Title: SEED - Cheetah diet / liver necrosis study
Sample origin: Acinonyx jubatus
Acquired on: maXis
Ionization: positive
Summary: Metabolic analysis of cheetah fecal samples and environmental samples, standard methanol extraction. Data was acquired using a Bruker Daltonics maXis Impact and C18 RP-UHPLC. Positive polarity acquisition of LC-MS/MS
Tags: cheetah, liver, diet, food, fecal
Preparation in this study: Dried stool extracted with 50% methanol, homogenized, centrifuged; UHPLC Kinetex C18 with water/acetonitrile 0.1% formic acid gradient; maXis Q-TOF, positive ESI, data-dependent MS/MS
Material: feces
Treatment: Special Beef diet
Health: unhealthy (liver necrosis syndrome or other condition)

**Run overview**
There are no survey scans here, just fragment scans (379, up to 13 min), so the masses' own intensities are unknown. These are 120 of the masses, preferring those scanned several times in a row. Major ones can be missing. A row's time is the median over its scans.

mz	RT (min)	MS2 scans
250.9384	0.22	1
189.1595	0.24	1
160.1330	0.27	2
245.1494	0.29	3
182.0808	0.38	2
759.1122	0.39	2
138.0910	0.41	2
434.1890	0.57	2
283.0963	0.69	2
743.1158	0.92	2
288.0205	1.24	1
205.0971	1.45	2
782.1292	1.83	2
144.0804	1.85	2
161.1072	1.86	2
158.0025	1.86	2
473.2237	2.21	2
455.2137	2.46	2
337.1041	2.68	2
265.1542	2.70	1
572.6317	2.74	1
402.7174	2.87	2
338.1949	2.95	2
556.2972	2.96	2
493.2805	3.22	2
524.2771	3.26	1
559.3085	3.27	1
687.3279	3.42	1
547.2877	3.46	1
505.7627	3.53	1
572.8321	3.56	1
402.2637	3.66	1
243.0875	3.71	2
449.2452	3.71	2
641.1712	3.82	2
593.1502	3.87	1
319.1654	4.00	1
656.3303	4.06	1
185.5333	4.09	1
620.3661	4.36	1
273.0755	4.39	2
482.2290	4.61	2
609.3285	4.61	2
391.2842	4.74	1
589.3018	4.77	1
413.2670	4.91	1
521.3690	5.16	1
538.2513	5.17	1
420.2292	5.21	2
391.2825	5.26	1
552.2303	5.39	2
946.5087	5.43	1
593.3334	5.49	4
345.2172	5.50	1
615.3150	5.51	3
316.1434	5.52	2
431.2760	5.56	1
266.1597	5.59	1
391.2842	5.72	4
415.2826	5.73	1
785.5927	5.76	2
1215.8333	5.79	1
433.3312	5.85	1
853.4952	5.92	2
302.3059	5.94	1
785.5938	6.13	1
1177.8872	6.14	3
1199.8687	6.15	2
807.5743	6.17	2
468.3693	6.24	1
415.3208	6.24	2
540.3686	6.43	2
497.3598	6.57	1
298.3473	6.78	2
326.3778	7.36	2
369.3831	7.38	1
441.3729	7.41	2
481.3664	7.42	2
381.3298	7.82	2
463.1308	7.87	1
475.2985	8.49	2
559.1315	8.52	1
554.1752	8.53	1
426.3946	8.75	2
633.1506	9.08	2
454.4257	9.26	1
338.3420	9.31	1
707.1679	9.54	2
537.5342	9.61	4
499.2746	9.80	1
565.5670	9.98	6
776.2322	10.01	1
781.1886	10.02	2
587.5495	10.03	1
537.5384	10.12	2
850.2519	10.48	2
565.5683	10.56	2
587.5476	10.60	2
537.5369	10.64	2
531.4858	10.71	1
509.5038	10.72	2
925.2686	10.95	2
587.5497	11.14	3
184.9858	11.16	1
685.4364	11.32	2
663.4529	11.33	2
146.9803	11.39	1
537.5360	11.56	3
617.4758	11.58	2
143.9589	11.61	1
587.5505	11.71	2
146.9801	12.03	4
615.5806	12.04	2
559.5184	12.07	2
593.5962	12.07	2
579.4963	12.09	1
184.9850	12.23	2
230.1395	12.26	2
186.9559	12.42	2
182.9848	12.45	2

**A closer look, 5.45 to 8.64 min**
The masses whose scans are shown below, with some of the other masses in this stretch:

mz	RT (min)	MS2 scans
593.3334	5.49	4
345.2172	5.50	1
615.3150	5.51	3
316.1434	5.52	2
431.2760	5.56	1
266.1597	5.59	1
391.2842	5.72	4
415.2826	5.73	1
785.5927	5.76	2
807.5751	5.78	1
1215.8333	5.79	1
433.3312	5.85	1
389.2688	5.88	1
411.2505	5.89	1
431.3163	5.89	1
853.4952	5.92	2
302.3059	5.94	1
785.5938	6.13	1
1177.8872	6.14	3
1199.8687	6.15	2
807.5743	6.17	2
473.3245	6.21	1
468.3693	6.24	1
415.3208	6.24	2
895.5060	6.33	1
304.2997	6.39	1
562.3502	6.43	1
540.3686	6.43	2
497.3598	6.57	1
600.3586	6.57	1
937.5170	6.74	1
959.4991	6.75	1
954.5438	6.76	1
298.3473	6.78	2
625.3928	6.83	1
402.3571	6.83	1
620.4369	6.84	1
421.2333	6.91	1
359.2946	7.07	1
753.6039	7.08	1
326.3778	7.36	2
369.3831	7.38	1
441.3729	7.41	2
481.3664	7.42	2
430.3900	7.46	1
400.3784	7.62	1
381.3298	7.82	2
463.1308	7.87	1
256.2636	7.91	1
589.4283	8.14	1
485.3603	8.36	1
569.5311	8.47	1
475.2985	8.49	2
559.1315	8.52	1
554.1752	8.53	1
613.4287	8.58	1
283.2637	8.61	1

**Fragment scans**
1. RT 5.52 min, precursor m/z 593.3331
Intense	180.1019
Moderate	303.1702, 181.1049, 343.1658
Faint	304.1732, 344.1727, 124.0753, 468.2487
[M+H]+ of C33H44N4O6; best candidate, uncertain: Urobilinogen, CCC1=C(C)C(Cc2[nH]c(Cc3[nH]c(CC4NC(=O)C(C)=C4CC)c(C)c3CCC(=O)O)c(CCC(=O)O)c2C)NC1=O. Confidence 0.65. Class: Tetrapyrroles and derivatives.
Fragment ions: 468.2487 C26H34N3O5+; 343.1658 C19H23N2O4+; 303.1702 C17H23N2O3+; 180.1019 C10H14NO2+; 124.0753 C7H10NO+
Chance of each structure for C33H44N4O6 [M+H]+: Urobilinogen, CCC1=C(C)C(Cc2[nH]c(Cc3[nH]c(CC4NC(=O)C(C)=C4CC)c(C)c3CCC(=O)O)c(CCC(=O)O)c2C)NC1=O, p=0.65; CCC1=C(C)C(Cc2[nH]c(Cc3[nH]c(CC4NC(=O)C(CC)=C4C)c(C)c3CCC(=O)O)c(CCC(=O)O)c2C)NC1=O, p=0.06; something else, p=0.29

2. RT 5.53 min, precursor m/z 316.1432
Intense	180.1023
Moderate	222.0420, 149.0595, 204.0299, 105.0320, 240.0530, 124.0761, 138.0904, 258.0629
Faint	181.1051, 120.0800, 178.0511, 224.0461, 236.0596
Reads as calcium adduct ion (CaC13H26NO5+). Confidence 0.51.

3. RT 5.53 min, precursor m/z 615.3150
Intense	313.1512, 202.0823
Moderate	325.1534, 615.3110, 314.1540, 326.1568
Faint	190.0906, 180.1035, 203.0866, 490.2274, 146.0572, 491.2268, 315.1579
Comes out with scan 1, and together they fit one molecule, C33H44N4O6, as [M+H]+ there and [M+Na]+ here. [M+Na]+ of C33H44N4O6, probably Urobilinogen, CCC1=C(C)C(Cc2[nH]c(Cc3[nH]c(CC4NC(=O)C(C)=C4CC)c(C)c3CCC(=O)O)c(CCC(=O)O)c2C)NC1=O. Confidence 0.71. Class: Tetrapyrroles and derivatives.
Fragment ions: 615.3110 C33H44N4NaO6+ (precursor); 325.1534 C19H21N2O3+; 202.0823 C7H12N3O4+; 146.0572 C7H9NNaO+
Chance of each structure for C33H44N4O6 [M+Na]+: Urobilinogen, CCC1=C(C)C(Cc2[nH]c(Cc3[nH]c(CC4NC(=O)C(C)=C4CC)c(C)c3CCC(=O)O)c(CCC(=O)O)c2C)NC1=O, p=0.71; CCC1=C(C)C(Cc2[nH]c(Cc3[nH]c(CC4NC(=O)C(CC)=C4C)c(C)c3CCC(=O)O)c(CCC(=O)O)c2C)NC1=O, p=0.08; something else, p=0.21

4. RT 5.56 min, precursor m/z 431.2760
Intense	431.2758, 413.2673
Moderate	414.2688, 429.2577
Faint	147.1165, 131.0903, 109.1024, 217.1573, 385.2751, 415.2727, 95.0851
Best ion formula, uncertain: C24H40NaO5+. This ion alone may not settle the call. Confidence 0.64.
Fragment ions: 431.2758 C24H40NaO5+ (precursor); 413.2673 C24H38NaO4+; 217.1573 C15H21O+; 147.1165 C11H15+; 95.0851 C7H11+

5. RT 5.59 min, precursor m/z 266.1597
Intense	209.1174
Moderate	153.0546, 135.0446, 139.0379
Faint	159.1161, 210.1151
Not annotated.

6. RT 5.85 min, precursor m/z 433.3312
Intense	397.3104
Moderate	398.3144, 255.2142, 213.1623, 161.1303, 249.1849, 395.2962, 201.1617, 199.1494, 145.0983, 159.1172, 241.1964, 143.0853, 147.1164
The ion is C27H45O4+. Confidence 0.98. Class: Steroids and steroid derivatives. This scan alone may not settle the call.
Fragment ions: 397.3104 C27H41O2+; 249.1849 C16H25O2+; 159.1172 C12H15+; 147.1164 C11H15+; 143.0853 C11H11+

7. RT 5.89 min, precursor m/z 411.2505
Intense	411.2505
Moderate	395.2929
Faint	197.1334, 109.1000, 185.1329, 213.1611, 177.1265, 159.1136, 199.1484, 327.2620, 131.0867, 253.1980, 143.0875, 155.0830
Best ion formula, uncertain: C24H36NaO4+.

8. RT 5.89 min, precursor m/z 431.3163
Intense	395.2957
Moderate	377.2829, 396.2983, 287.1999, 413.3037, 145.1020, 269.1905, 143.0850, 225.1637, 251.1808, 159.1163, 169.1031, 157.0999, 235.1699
The ion is C27H43O4+. Confidence 1.00. Class: Steroids and steroid derivatives.
Fragment ions: 413.3037 C27H41O3+; 377.2829 C27H37O+; 287.1999 C19H27O2+; 269.1905 C19H25O+; 235.1699 C15H23O2+; 225.1637 C17H21+; 159.1163 C12H15+; 143.0850 C11H11+

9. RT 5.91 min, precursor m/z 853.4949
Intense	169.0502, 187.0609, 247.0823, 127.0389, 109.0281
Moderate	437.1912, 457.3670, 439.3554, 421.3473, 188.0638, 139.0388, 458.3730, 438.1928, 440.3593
Likely formula C45H72O15 ([M+H]+, ion C45H73O15+). Confidence 0.77. Class: Prenol lipids. This scan alone may not settle the call.
Fragment ions: 457.3670 C30H49O3+; 439.3554 C30H47O2+; 437.1912 C33H25O+; 421.3473 C30H45O+; 169.0502 C8H9O4+; 139.0388 C7H7O3+; 127.0389 C6H7O3+; 109.0281 C6H5O2+

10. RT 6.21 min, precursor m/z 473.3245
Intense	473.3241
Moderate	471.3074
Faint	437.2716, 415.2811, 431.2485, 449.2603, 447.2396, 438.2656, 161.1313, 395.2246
Best ion formula, uncertain: C27H46NaO5+. This scan alone may not settle the call.

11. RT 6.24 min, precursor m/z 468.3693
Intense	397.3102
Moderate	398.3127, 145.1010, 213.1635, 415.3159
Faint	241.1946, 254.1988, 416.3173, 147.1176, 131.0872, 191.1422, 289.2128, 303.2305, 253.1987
[M+NH4]+ of C27H46O5; probably trihydroxycholestanoic acid, CC(CCCC(C)C1CCC2C3C(O)CC4CC(O)CCC4(C)C3CC(O)C12C)C(=O)O or a near isomer. Confidence 0.73. Class: Steroids and steroid derivatives. This scan alone may not settle the call.
Fragment ions: 416.3173 C26H42NO3+; 397.3102 C27H41O2+; 241.1946 C18H25+; 213.1635 C16H21+; 191.1422 C13H19O+; 147.1176 C11H15+; 145.1010 C11H13+
Chance of each structure for C27H46O5 [M+NH4]+: trihydroxycholestanoic acid, CC(CCCC(C)C1CCC2C3C(O)CC4CC(O)CCC4(C)C3CC(O)C12C)C(=O)O, p=0.09; CCCC1C(O)C2C(CC(O)C3(C)C(C(C)CCC(=O)O)CCC23)C2(C)CCC(O)CC12, p=0.05; 1beta,3alpha,7alpha-trihydroxy-5beta-cholestan-26-oic acid, CC(CCCC(C)C1CCC2C3C(O)CC4CC(O)CC(O)C4(C)C3CCC12C)C(=O)O, p=0.05; CC(CCCC(C)C1CC(O)C2C3C(O)CC4CC(O)CCC4(C)C3CCC12C)C(=O)O, p=0.04; something else, p=0.77

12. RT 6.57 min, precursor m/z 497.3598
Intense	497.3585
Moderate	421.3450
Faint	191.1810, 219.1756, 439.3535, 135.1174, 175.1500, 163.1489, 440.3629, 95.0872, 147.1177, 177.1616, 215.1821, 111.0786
Best ion formula, uncertain: C30H50NaO4+. This scan alone may not settle the call.

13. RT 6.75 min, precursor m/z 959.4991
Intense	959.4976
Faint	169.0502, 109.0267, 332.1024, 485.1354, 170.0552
Likely formula C49H76O17 ([M+Na]+, ion C49H76NaO17+). Confidence 0.82. Class: Prenol lipids. This ion alone may not settle the call.
Fragment ions: 959.4976 C49H76NaO17+ (precursor); 169.0502 C8H9O4+; 109.0267 C4H6NaO2+

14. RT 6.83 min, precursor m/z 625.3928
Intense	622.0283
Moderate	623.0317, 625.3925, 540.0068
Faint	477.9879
Best ion formula, uncertain: C34H57O10+. This spectrum alone may not be enough to confirm it. Some main peaks are unassigned, so the spectrum may be mixed.

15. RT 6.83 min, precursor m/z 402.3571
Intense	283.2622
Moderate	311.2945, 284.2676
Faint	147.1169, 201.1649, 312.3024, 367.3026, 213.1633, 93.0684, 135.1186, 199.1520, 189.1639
Best ion formula, uncertain: C23H48NO4+. Confidence 0.80.
Fragment ions: 311.2945 C20H39O2+; 283.2622 C18H35O2+; 213.1633 C16H21+; 189.1639 C14H21+; 147.1169 C11H15+

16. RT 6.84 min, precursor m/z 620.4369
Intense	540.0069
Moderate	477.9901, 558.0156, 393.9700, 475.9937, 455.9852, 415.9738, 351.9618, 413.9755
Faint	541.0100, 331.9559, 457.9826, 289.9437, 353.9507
Best ion formula, uncertain: C32H62NO10+. This spectrum alone may not be enough to confirm it. Some main peaks are unassigned, so the spectrum may be mixed.

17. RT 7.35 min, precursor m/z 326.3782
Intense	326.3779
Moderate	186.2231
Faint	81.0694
The ion is C22H48N+. This scan alone may not settle the call.

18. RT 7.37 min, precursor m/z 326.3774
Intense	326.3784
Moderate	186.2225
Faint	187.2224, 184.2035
[M]+ of C22H48N; probably Didecyl-dimethylammonium, CCCCCCCCCC[N+](C)(C)CCCCCCCCCC or a near isomer.

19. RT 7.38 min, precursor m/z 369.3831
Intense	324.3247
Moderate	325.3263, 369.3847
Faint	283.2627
[M+H]+ of C23H48N2O; probably Stearamidopropyl dimethylamine, CCCCCCCCCCCCCCCCCC(=O)NCCCN(C)C or a near isomer. Confidence 0.80. Class: Fatty Acyls.
Fragment ions: 369.3847 C23H49N2O+ (precursor); 324.3247 C21H42NO+

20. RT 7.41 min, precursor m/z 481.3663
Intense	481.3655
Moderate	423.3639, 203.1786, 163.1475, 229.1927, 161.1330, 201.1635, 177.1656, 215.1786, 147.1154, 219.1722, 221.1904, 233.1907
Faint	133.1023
Likely formula C30H50O3 ([M+Na]+, ion C30H50NaO3+). Confidence 0.84.
Fragment ions: 481.3655 C30H50NaO3+ (precursor); 233.1907 C16H25O+; 221.1904 C15H25O+; 219.1722 C13H24NaO+; 215.1786 C16H23+; 203.1786 C15H23+; 201.1635 C15H21+; 163.1475 C12H19+; 161.1330 C12H17+

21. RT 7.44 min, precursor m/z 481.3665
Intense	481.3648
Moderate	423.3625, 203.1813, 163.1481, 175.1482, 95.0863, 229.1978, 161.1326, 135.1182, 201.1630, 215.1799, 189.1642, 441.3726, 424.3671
Likely formula C30H50O3 ([M+Na]+, ion C30H50NaO3+). Confidence 0.86.
Fragment ions: 481.3648 C30H50NaO3+ (precursor); 441.3726 C30H49O2+; 423.3625 C30H47O+; 215.1799 C16H23+; 201.1630 C15H21+; 189.1642 C14H21+; 175.1482 C13H19+; 163.1481 C12H19+; 161.1326 C12H17+; 95.0863 C7H11+

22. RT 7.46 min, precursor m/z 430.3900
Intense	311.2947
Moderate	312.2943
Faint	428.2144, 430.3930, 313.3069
[M]+ of C25H52NO4; a weak lead is bis(2-hydroxyethyl)-methyl-(2-octadecanoyloxyethyl)azanium, CCCCCCCCCCCCCCCCCC(=O)OCC[N+](C)(CCO)CCO or something close to it. Confidence 0.62.
Fragment ions: 430.3930 C25H52NO4+ (precursor); 311.2947 C20H39O2+

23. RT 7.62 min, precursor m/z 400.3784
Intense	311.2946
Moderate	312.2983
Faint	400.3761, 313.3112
[M]+ of C24H50NO3; a weak lead is 2-hydroxyethyl-dimethyl-(2-octadecanoyloxyethyl)azanium, CCCCCCCCCCCCCCCCCC(=O)OCC[N+](C)(C)CCO or something close to it. Confidence 0.59.
Fragment ions: 400.3761 C24H50NO3+ (precursor); 311.2946 C20H39O2+

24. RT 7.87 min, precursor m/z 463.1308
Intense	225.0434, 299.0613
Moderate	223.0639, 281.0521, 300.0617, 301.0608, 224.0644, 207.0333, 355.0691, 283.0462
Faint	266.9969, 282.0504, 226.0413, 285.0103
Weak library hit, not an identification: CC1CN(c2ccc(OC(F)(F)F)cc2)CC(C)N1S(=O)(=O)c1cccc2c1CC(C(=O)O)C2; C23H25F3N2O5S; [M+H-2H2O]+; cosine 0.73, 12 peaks.

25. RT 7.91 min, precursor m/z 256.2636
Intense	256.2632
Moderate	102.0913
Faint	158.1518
Likely formula C16H33NO ([M+H]+, ion C16H34NO+). This scan alone may not settle the call. Confidence 0.74.
Fragment ions: 256.2632 C16H34NO+ (precursor); 102.0913 C5H12NO+
Chance of each structure for C16H33NO [M+H]+: Palmitamide, CCCCCCCCCCCCCCCC(N)=O, p=0.30; N-dodecylbutanamide, CCCCCCCCCCCCNC(=O)CCC, p=0.06; N-tetradecylacetamide, CCCCCCCCCCCCCCNC(C)=O, p=0.03; something else, p=0.61

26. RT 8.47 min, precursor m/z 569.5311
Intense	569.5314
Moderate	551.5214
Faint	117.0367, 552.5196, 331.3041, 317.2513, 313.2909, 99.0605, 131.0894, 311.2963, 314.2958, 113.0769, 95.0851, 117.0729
Best ion formula, uncertain: C39H69O2+. This scan alone may not settle the call.

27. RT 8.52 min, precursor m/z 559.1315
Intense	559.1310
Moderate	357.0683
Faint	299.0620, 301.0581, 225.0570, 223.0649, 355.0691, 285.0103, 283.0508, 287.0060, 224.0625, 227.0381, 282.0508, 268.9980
Reads as siloxane background ion. This scan alone may not settle the call. Confidence 0.93.

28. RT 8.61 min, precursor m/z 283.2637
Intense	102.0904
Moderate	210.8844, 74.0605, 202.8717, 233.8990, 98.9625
Best ion formula, uncertain: C18H35O2+. Some main peaks are unassigned, so the spectrum may be mixed.

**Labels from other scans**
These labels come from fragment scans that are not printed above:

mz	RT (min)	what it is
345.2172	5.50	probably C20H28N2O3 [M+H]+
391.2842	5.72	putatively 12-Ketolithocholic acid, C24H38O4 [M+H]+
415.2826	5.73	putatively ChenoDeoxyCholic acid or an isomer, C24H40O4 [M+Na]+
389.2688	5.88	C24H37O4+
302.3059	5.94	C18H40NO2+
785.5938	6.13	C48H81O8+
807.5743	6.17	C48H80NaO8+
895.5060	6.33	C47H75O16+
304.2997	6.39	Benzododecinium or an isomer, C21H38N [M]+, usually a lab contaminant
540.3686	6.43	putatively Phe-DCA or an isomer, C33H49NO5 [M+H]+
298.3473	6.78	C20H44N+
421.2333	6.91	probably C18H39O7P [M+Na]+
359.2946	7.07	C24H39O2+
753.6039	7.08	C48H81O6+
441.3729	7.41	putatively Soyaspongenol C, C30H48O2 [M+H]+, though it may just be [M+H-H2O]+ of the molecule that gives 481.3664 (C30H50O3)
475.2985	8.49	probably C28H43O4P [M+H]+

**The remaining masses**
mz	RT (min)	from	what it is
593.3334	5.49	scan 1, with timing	probably [M+H]+ of the molecule that gives 615.3150 (likely Urobilinogen)
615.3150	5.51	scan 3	likely Urobilinogen, C33H44N4O6 [M+Na]+
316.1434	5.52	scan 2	probably a calcium adduct ion
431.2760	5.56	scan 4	tentatively C24H40NaO5+
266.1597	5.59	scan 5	unknown
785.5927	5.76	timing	probably [2M+H]+ of the molecule that gives 415.2826 (putatively ChenoDeoxyCholic acid or an isomer)
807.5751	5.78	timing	probably [2M+Na]+ of the molecule that gives 415.2826 (putatively ChenoDeoxyCholic acid or an isomer)
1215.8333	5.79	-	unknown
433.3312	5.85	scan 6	probably C27H45O4+
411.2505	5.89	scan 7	tentatively C24H36NaO4+
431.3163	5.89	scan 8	C27H43O4+
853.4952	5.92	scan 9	probably C45H72O15 [M+H]+
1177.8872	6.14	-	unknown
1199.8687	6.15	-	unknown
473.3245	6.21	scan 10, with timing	probably [M+Na]+ of the molecule that gives 468.3693 (likely trihydroxycholestanoic acid or an isomer)
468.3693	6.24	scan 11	likely trihydroxycholestanoic acid or an isomer, C27H46O5 [M+NH4]+
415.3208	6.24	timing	probably [M+H-2H2O]+ of the molecule that gives 468.3693 (likely trihydroxycholestanoic acid or an isomer)
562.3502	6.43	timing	probably [M+Na]+ of the molecule that gives 540.3686 (putatively Phe-DCA or an isomer)
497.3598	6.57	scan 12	tentatively C30H50NaO4+
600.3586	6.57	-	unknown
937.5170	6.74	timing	probably [M+H]+ of the molecule that gives 959.4991 (C49H76O17)
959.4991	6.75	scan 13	probably C49H76O17 [M+Na]+
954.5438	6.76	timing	probably [M+NH4]+ of the molecule that gives 959.4991 (C49H76O17)
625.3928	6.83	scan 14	tentatively C34H57O10+ (the spectrum may be mixed)
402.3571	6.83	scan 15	tentatively C23H48NO4+
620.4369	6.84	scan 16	tentatively C32H62NO10+ (the spectrum may be mixed)
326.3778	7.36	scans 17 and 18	likely Didecyl-dimethylammonium or an isomer, C22H48N [M]+, usually a lab contaminant
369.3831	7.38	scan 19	likely Stearamidopropyl dimethylamine or an isomer, C23H48N2O [M+H]+, usually a lab contaminant
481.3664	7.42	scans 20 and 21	probably C30H50O3 [M+Na]+
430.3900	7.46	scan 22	tentatively bis(2-hydroxyethyl)-methyl-(2-octadecanoyloxyethyl)azanium or an isomer, C25H52NO4 [M]+, usually a lab contaminant
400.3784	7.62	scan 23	tentatively 2-hydroxyethyl-dimethyl-(2-octadecanoyloxyethyl)azanium or an isomer, C24H50NO3 [M]+, usually a lab contaminant
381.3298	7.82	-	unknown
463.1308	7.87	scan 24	unknown
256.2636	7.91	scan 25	probably C16H33NO [M+H]+
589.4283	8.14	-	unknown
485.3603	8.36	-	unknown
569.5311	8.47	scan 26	tentatively C39H69O2+
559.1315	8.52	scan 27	probably a siloxane background ion
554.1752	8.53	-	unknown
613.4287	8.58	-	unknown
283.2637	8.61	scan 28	tentatively C18H35O2+ (the spectrum may be mixed)

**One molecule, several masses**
- At 5.51 min, 2 masses probably come from one molecule, likely Urobilinogen (C33H44N4O6): 615.3150 [M+Na]+ and 593.3334 [M+H]+.
- At 5.73 min, 3 masses probably come from one molecule, putatively ChenoDeoxyCholic acid or an isomer (C24H40O4): 415.2826 [M+Na]+, 785.5927 [2M+H]+ and 807.5751 [2M+Na]+.
- At 6.24 min, 3 masses probably come from one molecule, likely trihydroxycholestanoic acid or an isomer (C27H46O5): 468.3693 [M+NH4]+, 473.3245 [M+Na]+ and 415.3208 [M+H-2H2O]+.
- At 6.43 min, 2 masses probably come from one molecule, putatively Phe-DCA or an isomer (C33H49NO5): 540.3686 [M+H]+ and 562.3502 [M+Na]+.
- At 6.75 min, 3 masses probably come from one molecule, C49H76O17: 959.4991 [M+Na]+, 937.5170 [M+H]+ and 954.5438 [M+NH4]+.